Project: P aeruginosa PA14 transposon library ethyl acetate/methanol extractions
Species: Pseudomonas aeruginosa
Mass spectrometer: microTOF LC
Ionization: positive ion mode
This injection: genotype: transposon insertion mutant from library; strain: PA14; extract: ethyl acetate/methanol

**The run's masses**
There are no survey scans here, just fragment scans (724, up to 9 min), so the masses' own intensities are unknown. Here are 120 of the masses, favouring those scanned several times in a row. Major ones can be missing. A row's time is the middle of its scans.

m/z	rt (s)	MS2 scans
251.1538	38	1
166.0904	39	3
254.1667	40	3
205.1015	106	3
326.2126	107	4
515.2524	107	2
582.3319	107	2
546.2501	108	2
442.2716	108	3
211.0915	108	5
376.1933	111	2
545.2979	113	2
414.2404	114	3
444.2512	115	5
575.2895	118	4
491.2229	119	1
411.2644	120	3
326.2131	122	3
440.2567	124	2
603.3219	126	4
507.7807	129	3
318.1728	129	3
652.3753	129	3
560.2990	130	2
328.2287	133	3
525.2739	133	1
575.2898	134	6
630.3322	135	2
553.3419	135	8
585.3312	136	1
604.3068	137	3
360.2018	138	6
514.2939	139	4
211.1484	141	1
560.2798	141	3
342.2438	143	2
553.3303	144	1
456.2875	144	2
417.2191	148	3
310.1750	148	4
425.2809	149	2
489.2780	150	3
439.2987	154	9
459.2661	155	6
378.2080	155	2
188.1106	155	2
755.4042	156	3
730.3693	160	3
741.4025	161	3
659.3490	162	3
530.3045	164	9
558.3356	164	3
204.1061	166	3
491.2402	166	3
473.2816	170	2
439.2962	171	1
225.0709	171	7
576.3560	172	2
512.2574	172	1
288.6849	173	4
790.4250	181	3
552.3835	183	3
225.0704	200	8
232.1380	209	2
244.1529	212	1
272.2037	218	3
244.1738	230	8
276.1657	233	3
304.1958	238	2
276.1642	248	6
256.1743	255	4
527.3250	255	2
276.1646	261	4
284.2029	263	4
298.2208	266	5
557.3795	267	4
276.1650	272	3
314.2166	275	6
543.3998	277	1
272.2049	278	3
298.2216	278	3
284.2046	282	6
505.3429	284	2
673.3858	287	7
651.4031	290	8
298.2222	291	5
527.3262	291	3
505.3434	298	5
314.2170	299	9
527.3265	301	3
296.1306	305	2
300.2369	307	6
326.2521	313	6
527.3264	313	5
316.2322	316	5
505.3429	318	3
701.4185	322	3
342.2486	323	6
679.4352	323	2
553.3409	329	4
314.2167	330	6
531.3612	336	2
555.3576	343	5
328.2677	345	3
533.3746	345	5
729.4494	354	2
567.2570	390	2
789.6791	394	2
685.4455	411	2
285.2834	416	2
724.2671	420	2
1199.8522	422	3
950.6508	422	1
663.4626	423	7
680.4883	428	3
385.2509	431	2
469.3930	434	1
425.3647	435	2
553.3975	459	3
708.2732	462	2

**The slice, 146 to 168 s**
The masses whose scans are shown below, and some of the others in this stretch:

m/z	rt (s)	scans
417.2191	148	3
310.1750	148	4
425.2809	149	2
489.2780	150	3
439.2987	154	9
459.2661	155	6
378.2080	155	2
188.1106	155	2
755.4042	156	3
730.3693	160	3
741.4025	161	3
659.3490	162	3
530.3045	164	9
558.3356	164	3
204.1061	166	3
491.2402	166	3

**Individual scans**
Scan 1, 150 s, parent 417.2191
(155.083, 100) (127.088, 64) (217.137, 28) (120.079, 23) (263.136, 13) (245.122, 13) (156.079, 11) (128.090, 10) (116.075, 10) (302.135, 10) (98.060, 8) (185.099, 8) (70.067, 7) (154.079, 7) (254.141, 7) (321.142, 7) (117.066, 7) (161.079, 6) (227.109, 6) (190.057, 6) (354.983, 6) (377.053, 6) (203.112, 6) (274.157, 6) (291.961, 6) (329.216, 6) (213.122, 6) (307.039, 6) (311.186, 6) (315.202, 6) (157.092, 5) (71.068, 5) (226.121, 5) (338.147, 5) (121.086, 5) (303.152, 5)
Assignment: C21H29N4O5+; most likely C21H28N4O5 as [M+H]+. No structure assigned. This scan alone may not settle the call. (p = 0.70).
Ranked candidates for C21H28N4O5 [M+H]+:
  15% NC(Cc1ccccc1)C(=O)N1CCCC1C(=O)NCC(=O)N1CCCC1C(=O)O
  3% NCC(=O)N1CCCC1C(=O)NC(Cc1ccccc1)C(=O)N1CCCC1C(=O)O (in silico)
  3% O=C(CNC(=O)C1CCCN1)NC(Cc1ccccc1)C(=O)N1CCCC1C(=O)O (in silico)
  79% something else
Fragment ions:
  70.067 C4H8N+
  98.060 C5H8NO+
  117.066 C4H9N2O2+
  121.086 C5H13O3+
  127.088 C6H11N2O+
  155.083 C7H11N2O2+
  156.079 C11H10N+
  203.112 C7H15N4O3+
  213.122 C10H17N2O3+
  245.122 C9H17N4O4+
  254.141 C13H20NO4+
  303.152 C20H19N2O+
  321.142 C16H21N2O5+ (loss of C5H8N2)
  338.147 C19H20N3O3+

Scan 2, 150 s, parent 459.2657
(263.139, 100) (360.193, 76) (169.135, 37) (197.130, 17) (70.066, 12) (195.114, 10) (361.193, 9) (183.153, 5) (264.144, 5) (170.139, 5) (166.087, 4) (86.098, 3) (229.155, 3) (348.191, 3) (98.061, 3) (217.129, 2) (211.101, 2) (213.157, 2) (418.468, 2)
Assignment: Ion formula probably C24H35N4O5+. This scan alone may not settle the call. (p = 0.73).
Ranked candidates for C24H34N4O5 [M+H]+:
  7% CC(C)C(N)C(=O)N1CCCC1C(=O)N1CCCC1C(=O)NC(Cc1ccccc1)C(=O)O (in silico)
  3% CC(C)C(N)C(=O)N1CCCC1C(=O)NC(Cc1ccccc1)C(=O)N1CCCC1C(=O)O (in silico)
  90% something else
Fragment ions:
  70.066 C4H8N+
  169.135 C9H17N2O+
  195.114 C10H15N2O2+
  263.139 C14H19N2O3+
  360.193 C19H26N3O4+ (loss of C5H9NO)
  361.193 C23H25N2O2+

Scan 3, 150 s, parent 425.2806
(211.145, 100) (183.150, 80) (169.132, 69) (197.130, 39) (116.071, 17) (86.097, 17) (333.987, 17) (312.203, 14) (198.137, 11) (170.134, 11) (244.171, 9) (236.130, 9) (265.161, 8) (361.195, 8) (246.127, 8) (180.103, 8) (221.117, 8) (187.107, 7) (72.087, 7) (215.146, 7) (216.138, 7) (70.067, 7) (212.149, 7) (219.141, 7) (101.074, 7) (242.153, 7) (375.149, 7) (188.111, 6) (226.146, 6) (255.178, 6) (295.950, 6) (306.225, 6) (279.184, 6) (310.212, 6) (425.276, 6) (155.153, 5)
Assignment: C21H37N4O5+; most likely C21H36N4O5 as [M+H]+. No structure assigned. This scan alone may not settle the call. (p = 0.87).
Ranked candidates for C21H36N4O5 [M+H]+:
  12% CC(C)CC(N)C(=O)N1CCCC1C(=O)NC(C(=O)N1CCCC1C(=O)O)C(C)C (in silico)
  4% CCC(C)C(N)C(=O)N1CCCC1C(=O)NC(C(=O)N1CCCC1C(=O)O)C(C)C (in silico)
  84% something else
Fragment ions:
  70.067 C4H8N+
  86.097 C5H12N+
  116.071 C5H10NO2+
  155.153 C9H19N2+
  169.132 C9H17N2O+
  180.103 C10H14NO2+
  183.150 C10H19N2O+
  187.107 C8H15N2O3+
  197.130 C10H17N2O2+
  211.145 C11H19N2O2+
  216.138 C14H18NO+
  221.117 C13H17O3+
  236.130 C13H18NO3+
  244.171 C16H22NO+
  265.161 C19H21O+
  306.225 C15H32NO5+
  310.212 C16H28N3O3+
  425.276 precursor

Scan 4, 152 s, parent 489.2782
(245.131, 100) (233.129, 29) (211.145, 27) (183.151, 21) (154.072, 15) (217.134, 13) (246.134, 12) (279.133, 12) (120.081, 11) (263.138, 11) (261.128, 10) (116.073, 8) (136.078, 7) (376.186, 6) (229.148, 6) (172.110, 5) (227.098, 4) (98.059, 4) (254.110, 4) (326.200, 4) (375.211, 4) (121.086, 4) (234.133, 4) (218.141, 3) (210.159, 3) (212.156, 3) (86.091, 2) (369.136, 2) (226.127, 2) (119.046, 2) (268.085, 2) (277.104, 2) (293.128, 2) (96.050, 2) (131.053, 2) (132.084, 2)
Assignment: Tentatively CC(C)CC(N)C(=O)N1CCCC1C(=O)NC(Cc1ccc(O)cc1)C(=O)N1CCCC1C(=O)O or a related isomer (C25H36N4O6, [M+H]+). (p = 0.52). Class: Polypeptides.
Ranked candidates for C25H36N4O6 [M+H]+:
  18% CC(C)CC(N)C(=O)N1CCCC1C(=O)NC(Cc1ccc(O)cc1)C(=O)N1CCCC1C(=O)O
  4% CCC(C)C(N)C(=O)N1CCCC1C(=O)NC(Cc1ccc(O)cc1)C(=O)N1CCCC1C(=O)O (in silico)
  78% something else
Fragment ions:
  98.059 C5H8NO+
  120.081 C8H10N+
  154.072 C4H12NO5+
  183.151 C10H19N2O+
  211.145 C11H19N2O2+
  217.134 C13H17N2O+
  227.098 C5H15N4O6+
  233.129 C13H17N2O2+
  261.128 C19H17O+
  263.138 C14H19N2O3+
  279.133 C14H19N2O4+
  376.186 C19H26N3O5+

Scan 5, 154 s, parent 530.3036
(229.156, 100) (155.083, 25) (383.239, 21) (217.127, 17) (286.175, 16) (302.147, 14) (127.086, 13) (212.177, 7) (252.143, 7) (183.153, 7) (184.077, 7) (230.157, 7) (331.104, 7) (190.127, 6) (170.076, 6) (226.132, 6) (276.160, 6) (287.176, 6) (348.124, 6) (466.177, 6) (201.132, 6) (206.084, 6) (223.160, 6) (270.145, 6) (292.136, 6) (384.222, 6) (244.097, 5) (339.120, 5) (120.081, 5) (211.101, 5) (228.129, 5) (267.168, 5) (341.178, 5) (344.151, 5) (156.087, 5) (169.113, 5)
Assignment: Tentatively CCC(C)C(NC(=O)C1CCCN1C(=O)CNC(=O)C1CCCN1C(=O)C(N)Cc1ccccc1)C(=O)O or a related isomer (C27H39N5O6, [M+H]+). (p = 0.52). Class: Polypeptides. This scan alone may not settle the call.
Ranked candidates for C27H39N5O6 [M+H]+:
  33% CCC(C)C(NC(=O)C1CCCN1C(=O)CNC(=O)C1CCCN1C(=O)C(N)Cc1ccccc1)C(=O)O
  7% CC(C)CC(NC(=O)C1CCCN1C(=O)CNC(=O)C1CCCN1C(=O)C(N)Cc1ccccc1)C(=O)O (in silico)
  3% CCC(C)C(NC(=O)C1CCCN1C(=O)C(Cc1ccccc1)NC(=O)C1CCCN1C(=O)CN)C(=O)O
  57% something else
Fragment ions:
  120.081 C8H10N+
  127.086 C6H11N2O+
  155.083 C7H11N2O2+
  170.076 C3H12N3O5+
  184.077 C12H10NO+
  212.177 C11H22N3O+
  217.127 C8H17N4O3+
  228.129 C5H18N5O5+
  229.156 C11H21N2O3+
  244.097 C14H14NO3+
  270.145 C12H20N3O4+
  276.160 C16H22NO3+
  292.136 C19H18NO2+
  331.104 C15H15N4O5+
  339.120 C20H19O5+
  344.151 C19H22NO5+
  383.239 C21H35O6+

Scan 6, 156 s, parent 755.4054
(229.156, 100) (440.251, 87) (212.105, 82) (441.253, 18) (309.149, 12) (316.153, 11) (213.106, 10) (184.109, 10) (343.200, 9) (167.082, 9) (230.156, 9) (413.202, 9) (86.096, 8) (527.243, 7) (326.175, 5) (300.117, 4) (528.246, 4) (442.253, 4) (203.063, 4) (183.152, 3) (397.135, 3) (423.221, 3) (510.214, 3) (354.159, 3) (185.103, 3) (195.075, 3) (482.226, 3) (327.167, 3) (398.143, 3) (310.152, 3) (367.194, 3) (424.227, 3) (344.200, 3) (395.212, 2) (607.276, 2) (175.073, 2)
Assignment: C33H55N8O12+; most likely C33H54N8O12 as [M+H]+. No structure assigned. (p = 0.89).
Fragment ions:
  86.096 C5H12N+
  167.082 C8H11N2O2+
  184.109 C8H14N3O2+
  229.156 C11H21N2O3+

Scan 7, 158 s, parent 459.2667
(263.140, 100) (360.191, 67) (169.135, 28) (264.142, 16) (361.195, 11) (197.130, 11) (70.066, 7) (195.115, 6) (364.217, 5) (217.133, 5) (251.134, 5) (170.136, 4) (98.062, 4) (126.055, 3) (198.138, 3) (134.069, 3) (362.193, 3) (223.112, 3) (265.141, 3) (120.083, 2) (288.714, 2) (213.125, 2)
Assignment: Ion formula probably C24H35N4O5+. This scan alone may not settle the call. (p = 0.83).
Ranked candidates for C24H34N4O5 [M+H]+:
  8% CC(C)C(N)C(=O)N1CCCC1C(=O)N1CCCC1C(=O)NC(Cc1ccccc1)C(=O)O (in silico)
  4% CC(C)C(NC(=O)C1CCCN1)C(=O)N1CCCC1C(=O)NC(Cc1ccccc1)C(=O)O (in silico)
  3% CC(C)C(N)C(=O)N1CCCC1C(=O)NC(Cc1ccccc1)C(=O)N1CCCC1C(=O)O (in silico)
  85% something else
Fragment ions:
  70.066 C4H8N+
  169.135 C9H17N2O+
  195.115 C15H15+
  197.130 C10H17N2O2+
  217.133 C13H17N2O+
  251.134 C8H19N4O5+
  263.140 C14H19N2O3+
  360.191 C19H26N3O4+ (loss of C5H9NO)

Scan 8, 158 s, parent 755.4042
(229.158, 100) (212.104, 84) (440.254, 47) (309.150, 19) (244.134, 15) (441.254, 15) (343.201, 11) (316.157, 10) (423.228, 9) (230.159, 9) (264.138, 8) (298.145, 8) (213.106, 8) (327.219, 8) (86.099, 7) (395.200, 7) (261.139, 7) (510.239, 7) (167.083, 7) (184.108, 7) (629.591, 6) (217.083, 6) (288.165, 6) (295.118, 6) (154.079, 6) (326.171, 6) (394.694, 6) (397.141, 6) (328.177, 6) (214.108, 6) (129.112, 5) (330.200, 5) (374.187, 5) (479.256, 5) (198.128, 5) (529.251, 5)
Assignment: C33H55N8O12+; most likely C33H54N8O12 as [M+H]+. No structure assigned. (p = 0.84).
Fragment ions:
  129.112 C5H13N4+
  167.083 C8H11N2O2+
  184.108 C8H14N3O2+
  212.104 C9H14N3O3+
  229.158 C16H21O+

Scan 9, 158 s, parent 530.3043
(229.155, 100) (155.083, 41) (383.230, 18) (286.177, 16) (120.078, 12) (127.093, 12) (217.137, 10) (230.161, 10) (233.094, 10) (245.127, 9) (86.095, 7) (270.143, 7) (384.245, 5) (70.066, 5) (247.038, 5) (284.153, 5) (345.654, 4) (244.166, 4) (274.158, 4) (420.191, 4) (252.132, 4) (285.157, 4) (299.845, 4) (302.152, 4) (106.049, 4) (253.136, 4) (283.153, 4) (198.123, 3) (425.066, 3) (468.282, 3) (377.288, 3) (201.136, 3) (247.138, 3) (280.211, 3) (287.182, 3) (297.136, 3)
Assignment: Tentatively CCC(C)C(NC(=O)C1CCCN1C(=O)CNC(=O)C1CCCN1C(=O)C(N)Cc1ccccc1)C(=O)O or a related isomer (C27H39N5O6, [M+H]+). (p = 0.52). Class: Polypeptides.
Ranked candidates for C27H39N5O6 [M+H]+:
  36% CCC(C)C(NC(=O)C1CCCN1C(=O)CNC(=O)C1CCCN1C(=O)C(N)Cc1ccccc1)C(=O)O
  8% CC(C)CC(NC(=O)C1CCCN1C(=O)CNC(=O)C1CCCN1C(=O)C(N)Cc1ccccc1)C(=O)O (in silico)
  4% CCC(C)C(NC(=O)C1CCCN1C(=O)C(Cc1ccccc1)NC(=O)C1CCCN1C(=O)CN)C(=O)O
  52% something else
Fragment ions:
  70.066 C4H8N+
  86.095 C5H12N+
  155.083 C7H11N2O2+
  229.155 C11H21N2O3+
  244.166 C11H22N3O3+

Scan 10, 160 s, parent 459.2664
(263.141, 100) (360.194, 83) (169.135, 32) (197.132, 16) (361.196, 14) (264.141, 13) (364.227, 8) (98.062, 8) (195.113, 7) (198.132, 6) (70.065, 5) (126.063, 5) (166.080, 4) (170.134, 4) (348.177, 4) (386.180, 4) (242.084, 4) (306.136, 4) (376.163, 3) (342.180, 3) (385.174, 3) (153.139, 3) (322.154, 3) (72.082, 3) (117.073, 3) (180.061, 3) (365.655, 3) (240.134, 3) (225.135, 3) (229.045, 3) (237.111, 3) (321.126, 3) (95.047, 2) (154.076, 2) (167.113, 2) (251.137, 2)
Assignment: Ion formula probably C24H35N4O5+. This scan alone may not settle the call. (p = 0.77).
Ranked candidates for C24H34N4O5 [M+H]+:
  8% CC(C)C(N)C(=O)N1CCCC1C(=O)N1CCCC1C(=O)NC(Cc1ccccc1)C(=O)O (in silico)
  4% CC(C)C(NC(=O)C1CCCN1)C(=O)N1CCCC1C(=O)NC(Cc1ccccc1)C(=O)O (in silico)
  3% CC(C)C(N)C(=O)N1CCCC1C(=O)NC(Cc1ccccc1)C(=O)N1CCCC1C(=O)O (in silico)
  85% something else
Fragment ions:
  70.065 C4H8N+
  98.062 C5H8NO+
  166.080 C4H12N3O4+
  169.135 C9H17N2O+
  195.113 C10H15N2O2+
  197.132 C15H17+

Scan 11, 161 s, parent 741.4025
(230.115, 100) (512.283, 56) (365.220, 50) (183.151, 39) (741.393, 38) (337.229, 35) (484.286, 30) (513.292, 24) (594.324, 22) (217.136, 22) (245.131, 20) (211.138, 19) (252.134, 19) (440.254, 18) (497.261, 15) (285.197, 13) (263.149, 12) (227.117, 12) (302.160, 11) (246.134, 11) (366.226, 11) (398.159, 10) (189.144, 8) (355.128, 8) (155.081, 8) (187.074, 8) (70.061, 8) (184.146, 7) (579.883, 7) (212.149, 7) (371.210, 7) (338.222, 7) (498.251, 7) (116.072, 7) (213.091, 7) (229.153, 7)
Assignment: Tentatively CCC(C)C(NC(=O)C1CCCN1C(=O)CNC(=O)C1CCCN1C(=O)C(N)Cc1ccccc1)C(=O)N1CCCC1C(=O)NC(CC(N)=O)C(=O)O or a related isomer (C36H52N8O9, [M+H]+). This scan alone may not settle the call. (p = 0.53).
Fragment ions:
  116.072 C5H10NO2+
  155.081 C7H11N2O2+
  183.151 C10H19N2O+
  189.144 C6H17N6O+
  227.117 C14H15N2O+
  252.134 C12H18N3O3+
  741.393 precursor

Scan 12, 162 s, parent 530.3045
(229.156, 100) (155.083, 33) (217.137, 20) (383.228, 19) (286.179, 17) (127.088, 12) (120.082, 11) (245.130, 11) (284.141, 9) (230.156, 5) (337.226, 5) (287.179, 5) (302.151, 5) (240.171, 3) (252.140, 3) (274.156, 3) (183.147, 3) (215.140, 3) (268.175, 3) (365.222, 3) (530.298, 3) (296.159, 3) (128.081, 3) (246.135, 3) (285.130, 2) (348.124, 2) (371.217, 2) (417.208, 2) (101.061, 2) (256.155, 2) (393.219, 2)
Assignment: Tentatively CCC(C)C(NC(=O)C1CCCN1C(=O)CNC(=O)C1CCCN1C(=O)C(N)Cc1ccccc1)C(=O)O or a related isomer (C27H39N5O6, [M+H]+). (p = 0.52). Class: Polypeptides.
Ranked candidates for C27H39N5O6 [M+H]+:
  36% CCC(C)C(NC(=O)C1CCCN1C(=O)CNC(=O)C1CCCN1C(=O)C(N)Cc1ccccc1)C(=O)O
  8% CC(C)CC(NC(=O)C1CCCN1C(=O)CNC(=O)C1CCCN1C(=O)C(N)Cc1ccccc1)C(=O)O (in silico)
  4% CCC(C)C(NC(=O)C1CCCN1C(=O)C(Cc1ccccc1)NC(=O)C1CCCN1C(=O)CN)C(=O)O
  52% something else
Fragment ions:
  120.082 C8H10N+
  127.088 C6H11N2O+
  155.083 C7H11N2O2+
  230.156 C15H20NO+
  287.179 C22H23+
  302.151 C16H20N3O3+
  530.298 precursor

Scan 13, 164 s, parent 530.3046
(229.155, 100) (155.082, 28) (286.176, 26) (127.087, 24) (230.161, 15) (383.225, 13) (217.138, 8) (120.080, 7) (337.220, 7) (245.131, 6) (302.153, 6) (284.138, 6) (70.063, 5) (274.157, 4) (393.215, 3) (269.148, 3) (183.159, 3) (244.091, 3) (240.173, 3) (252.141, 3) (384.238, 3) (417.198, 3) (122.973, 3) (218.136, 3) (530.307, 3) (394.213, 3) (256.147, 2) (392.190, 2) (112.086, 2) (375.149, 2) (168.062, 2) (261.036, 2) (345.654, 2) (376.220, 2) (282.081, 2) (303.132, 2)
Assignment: Tentatively CCC(C)C(NC(=O)C1CCCN1C(=O)CNC(=O)C1CCCN1C(=O)C(N)Cc1ccccc1)C(=O)O or a related isomer (C27H39N5O6, [M+H]+). (p = 0.52). Class: Polypeptides.
Ranked candidates for C27H39N5O6 [M+H]+:
  36% CCC(C)C(NC(=O)C1CCCN1C(=O)CNC(=O)C1CCCN1C(=O)C(N)Cc1ccccc1)C(=O)O
  8% CC(C)CC(NC(=O)C1CCCN1C(=O)CNC(=O)C1CCCN1C(=O)C(N)Cc1ccccc1)C(=O)O (in silico)
  4% CCC(C)C(NC(=O)C1CCCN1C(=O)C(Cc1ccccc1)NC(=O)C1CCCN1C(=O)CN)C(=O)O
  52% something else
Fragment ions:
  120.080 C8H10N+
  127.087 C6H11N2O+
  155.082 C7H11N2O2+
  229.155 C11H21N2O3+
  286.176 C13H24N3O4+
  302.153 C16H20N3O3+

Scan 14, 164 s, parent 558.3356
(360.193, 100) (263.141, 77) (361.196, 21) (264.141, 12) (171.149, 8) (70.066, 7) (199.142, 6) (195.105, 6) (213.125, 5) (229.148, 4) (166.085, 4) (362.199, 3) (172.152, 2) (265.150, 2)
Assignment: [M+H]+ of C29H43N5O6; probably CC(C)C(N)C(=O)NC(C(=O)N1CCCC1C(=O)N1CCCC1C(=O)NC(Cc1ccccc1)C(=O)O)C(C)C or a near isomer. (p = 0.77). Class: Polypeptides.
Fragment ions:
  70.066 C4H8N+
  171.149 C9H19N2O+
  264.141 C18H18NO+
  360.193 C19H26N3O4+

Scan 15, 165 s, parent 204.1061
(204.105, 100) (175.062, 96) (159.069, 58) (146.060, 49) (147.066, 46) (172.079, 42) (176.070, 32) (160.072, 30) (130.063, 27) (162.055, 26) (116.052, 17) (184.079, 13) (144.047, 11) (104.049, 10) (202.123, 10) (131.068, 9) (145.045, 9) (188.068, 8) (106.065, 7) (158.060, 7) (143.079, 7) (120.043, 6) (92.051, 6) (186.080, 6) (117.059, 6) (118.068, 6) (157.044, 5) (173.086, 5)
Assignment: Likely calcium adduct ion: CaC8H20O3+. (p = 0.63)

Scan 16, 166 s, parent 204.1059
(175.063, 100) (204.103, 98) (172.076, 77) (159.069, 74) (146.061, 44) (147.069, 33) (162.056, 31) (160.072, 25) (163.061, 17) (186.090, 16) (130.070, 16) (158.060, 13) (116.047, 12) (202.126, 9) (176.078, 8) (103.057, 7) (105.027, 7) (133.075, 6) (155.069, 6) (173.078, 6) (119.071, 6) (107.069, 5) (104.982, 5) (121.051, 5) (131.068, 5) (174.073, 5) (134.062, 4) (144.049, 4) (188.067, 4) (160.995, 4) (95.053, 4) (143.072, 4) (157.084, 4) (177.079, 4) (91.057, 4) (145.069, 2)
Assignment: Likely calcium adduct ion: CaC8H20O3+. (p = 0.63)

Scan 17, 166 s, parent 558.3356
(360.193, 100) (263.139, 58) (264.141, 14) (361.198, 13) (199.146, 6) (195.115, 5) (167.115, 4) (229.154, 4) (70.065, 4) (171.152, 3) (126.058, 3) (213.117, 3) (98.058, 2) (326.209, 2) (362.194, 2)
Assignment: [M+H]+ of C29H43N5O6; probably CC(C)C(N)C(=O)NC(C(=O)N1CCCC1C(=O)N1CCCC1C(=O)NC(Cc1ccccc1)C(=O)O)C(C)C or a near isomer. (p = 0.77). Class: Polypeptides.
Fragment ions:
  167.115 C4H15N4O3+
  199.146 C15H19+
  263.139 C14H19N2O3+
  360.193 C19H26N3O4+

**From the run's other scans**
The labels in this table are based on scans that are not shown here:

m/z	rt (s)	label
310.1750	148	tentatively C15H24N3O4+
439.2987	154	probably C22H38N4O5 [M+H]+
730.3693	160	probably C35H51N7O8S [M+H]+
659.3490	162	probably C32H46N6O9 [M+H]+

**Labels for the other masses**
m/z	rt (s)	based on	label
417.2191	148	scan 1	probably C21H28N4O5 [M+H]+
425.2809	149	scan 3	probably C21H36N4O5 [M+H]+
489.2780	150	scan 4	tentatively CC(C)CC(N)C(=O)N1CCCC1C(=O)NC(Cc1ccc(O)cc1)C(=O)N1CCCC1C(=O)O or an isomer, C25H36N4O6 [M+H]+
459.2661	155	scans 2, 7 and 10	tentatively C24H35N4O5+
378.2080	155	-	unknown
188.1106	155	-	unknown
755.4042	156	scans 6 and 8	probably C33H54N8O12 [M+H]+
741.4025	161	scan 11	tentatively CCC(C)C(NC(=O)C1CCCN1C(=O)CNC(=O)C1CCCN1C(=O)C(N)Cc1ccccc1)C(=O)N1CCCC1C(=O)NC(CC(N)=O)C(=O)O or an isomer, C36H52N8O9 [M+H]+
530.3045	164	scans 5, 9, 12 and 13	tentatively CCC(C)C(NC(=O)C1CCCN1C(=O)CNC(=O)C1CCCN1C(=O)C(N)Cc1ccccc1)C(=O)O or an isomer, C27H39N5O6 [M+H]+
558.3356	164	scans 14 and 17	likely CC(C)C(N)C(=O)NC(C(=O)N1CCCC1C(=O)N1CCCC1C(=O)NC(Cc1ccccc1)C(=O)O)C(C)C or an isomer, C29H43N5O6 [M+H]+
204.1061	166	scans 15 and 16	probably a calcium adduct ion
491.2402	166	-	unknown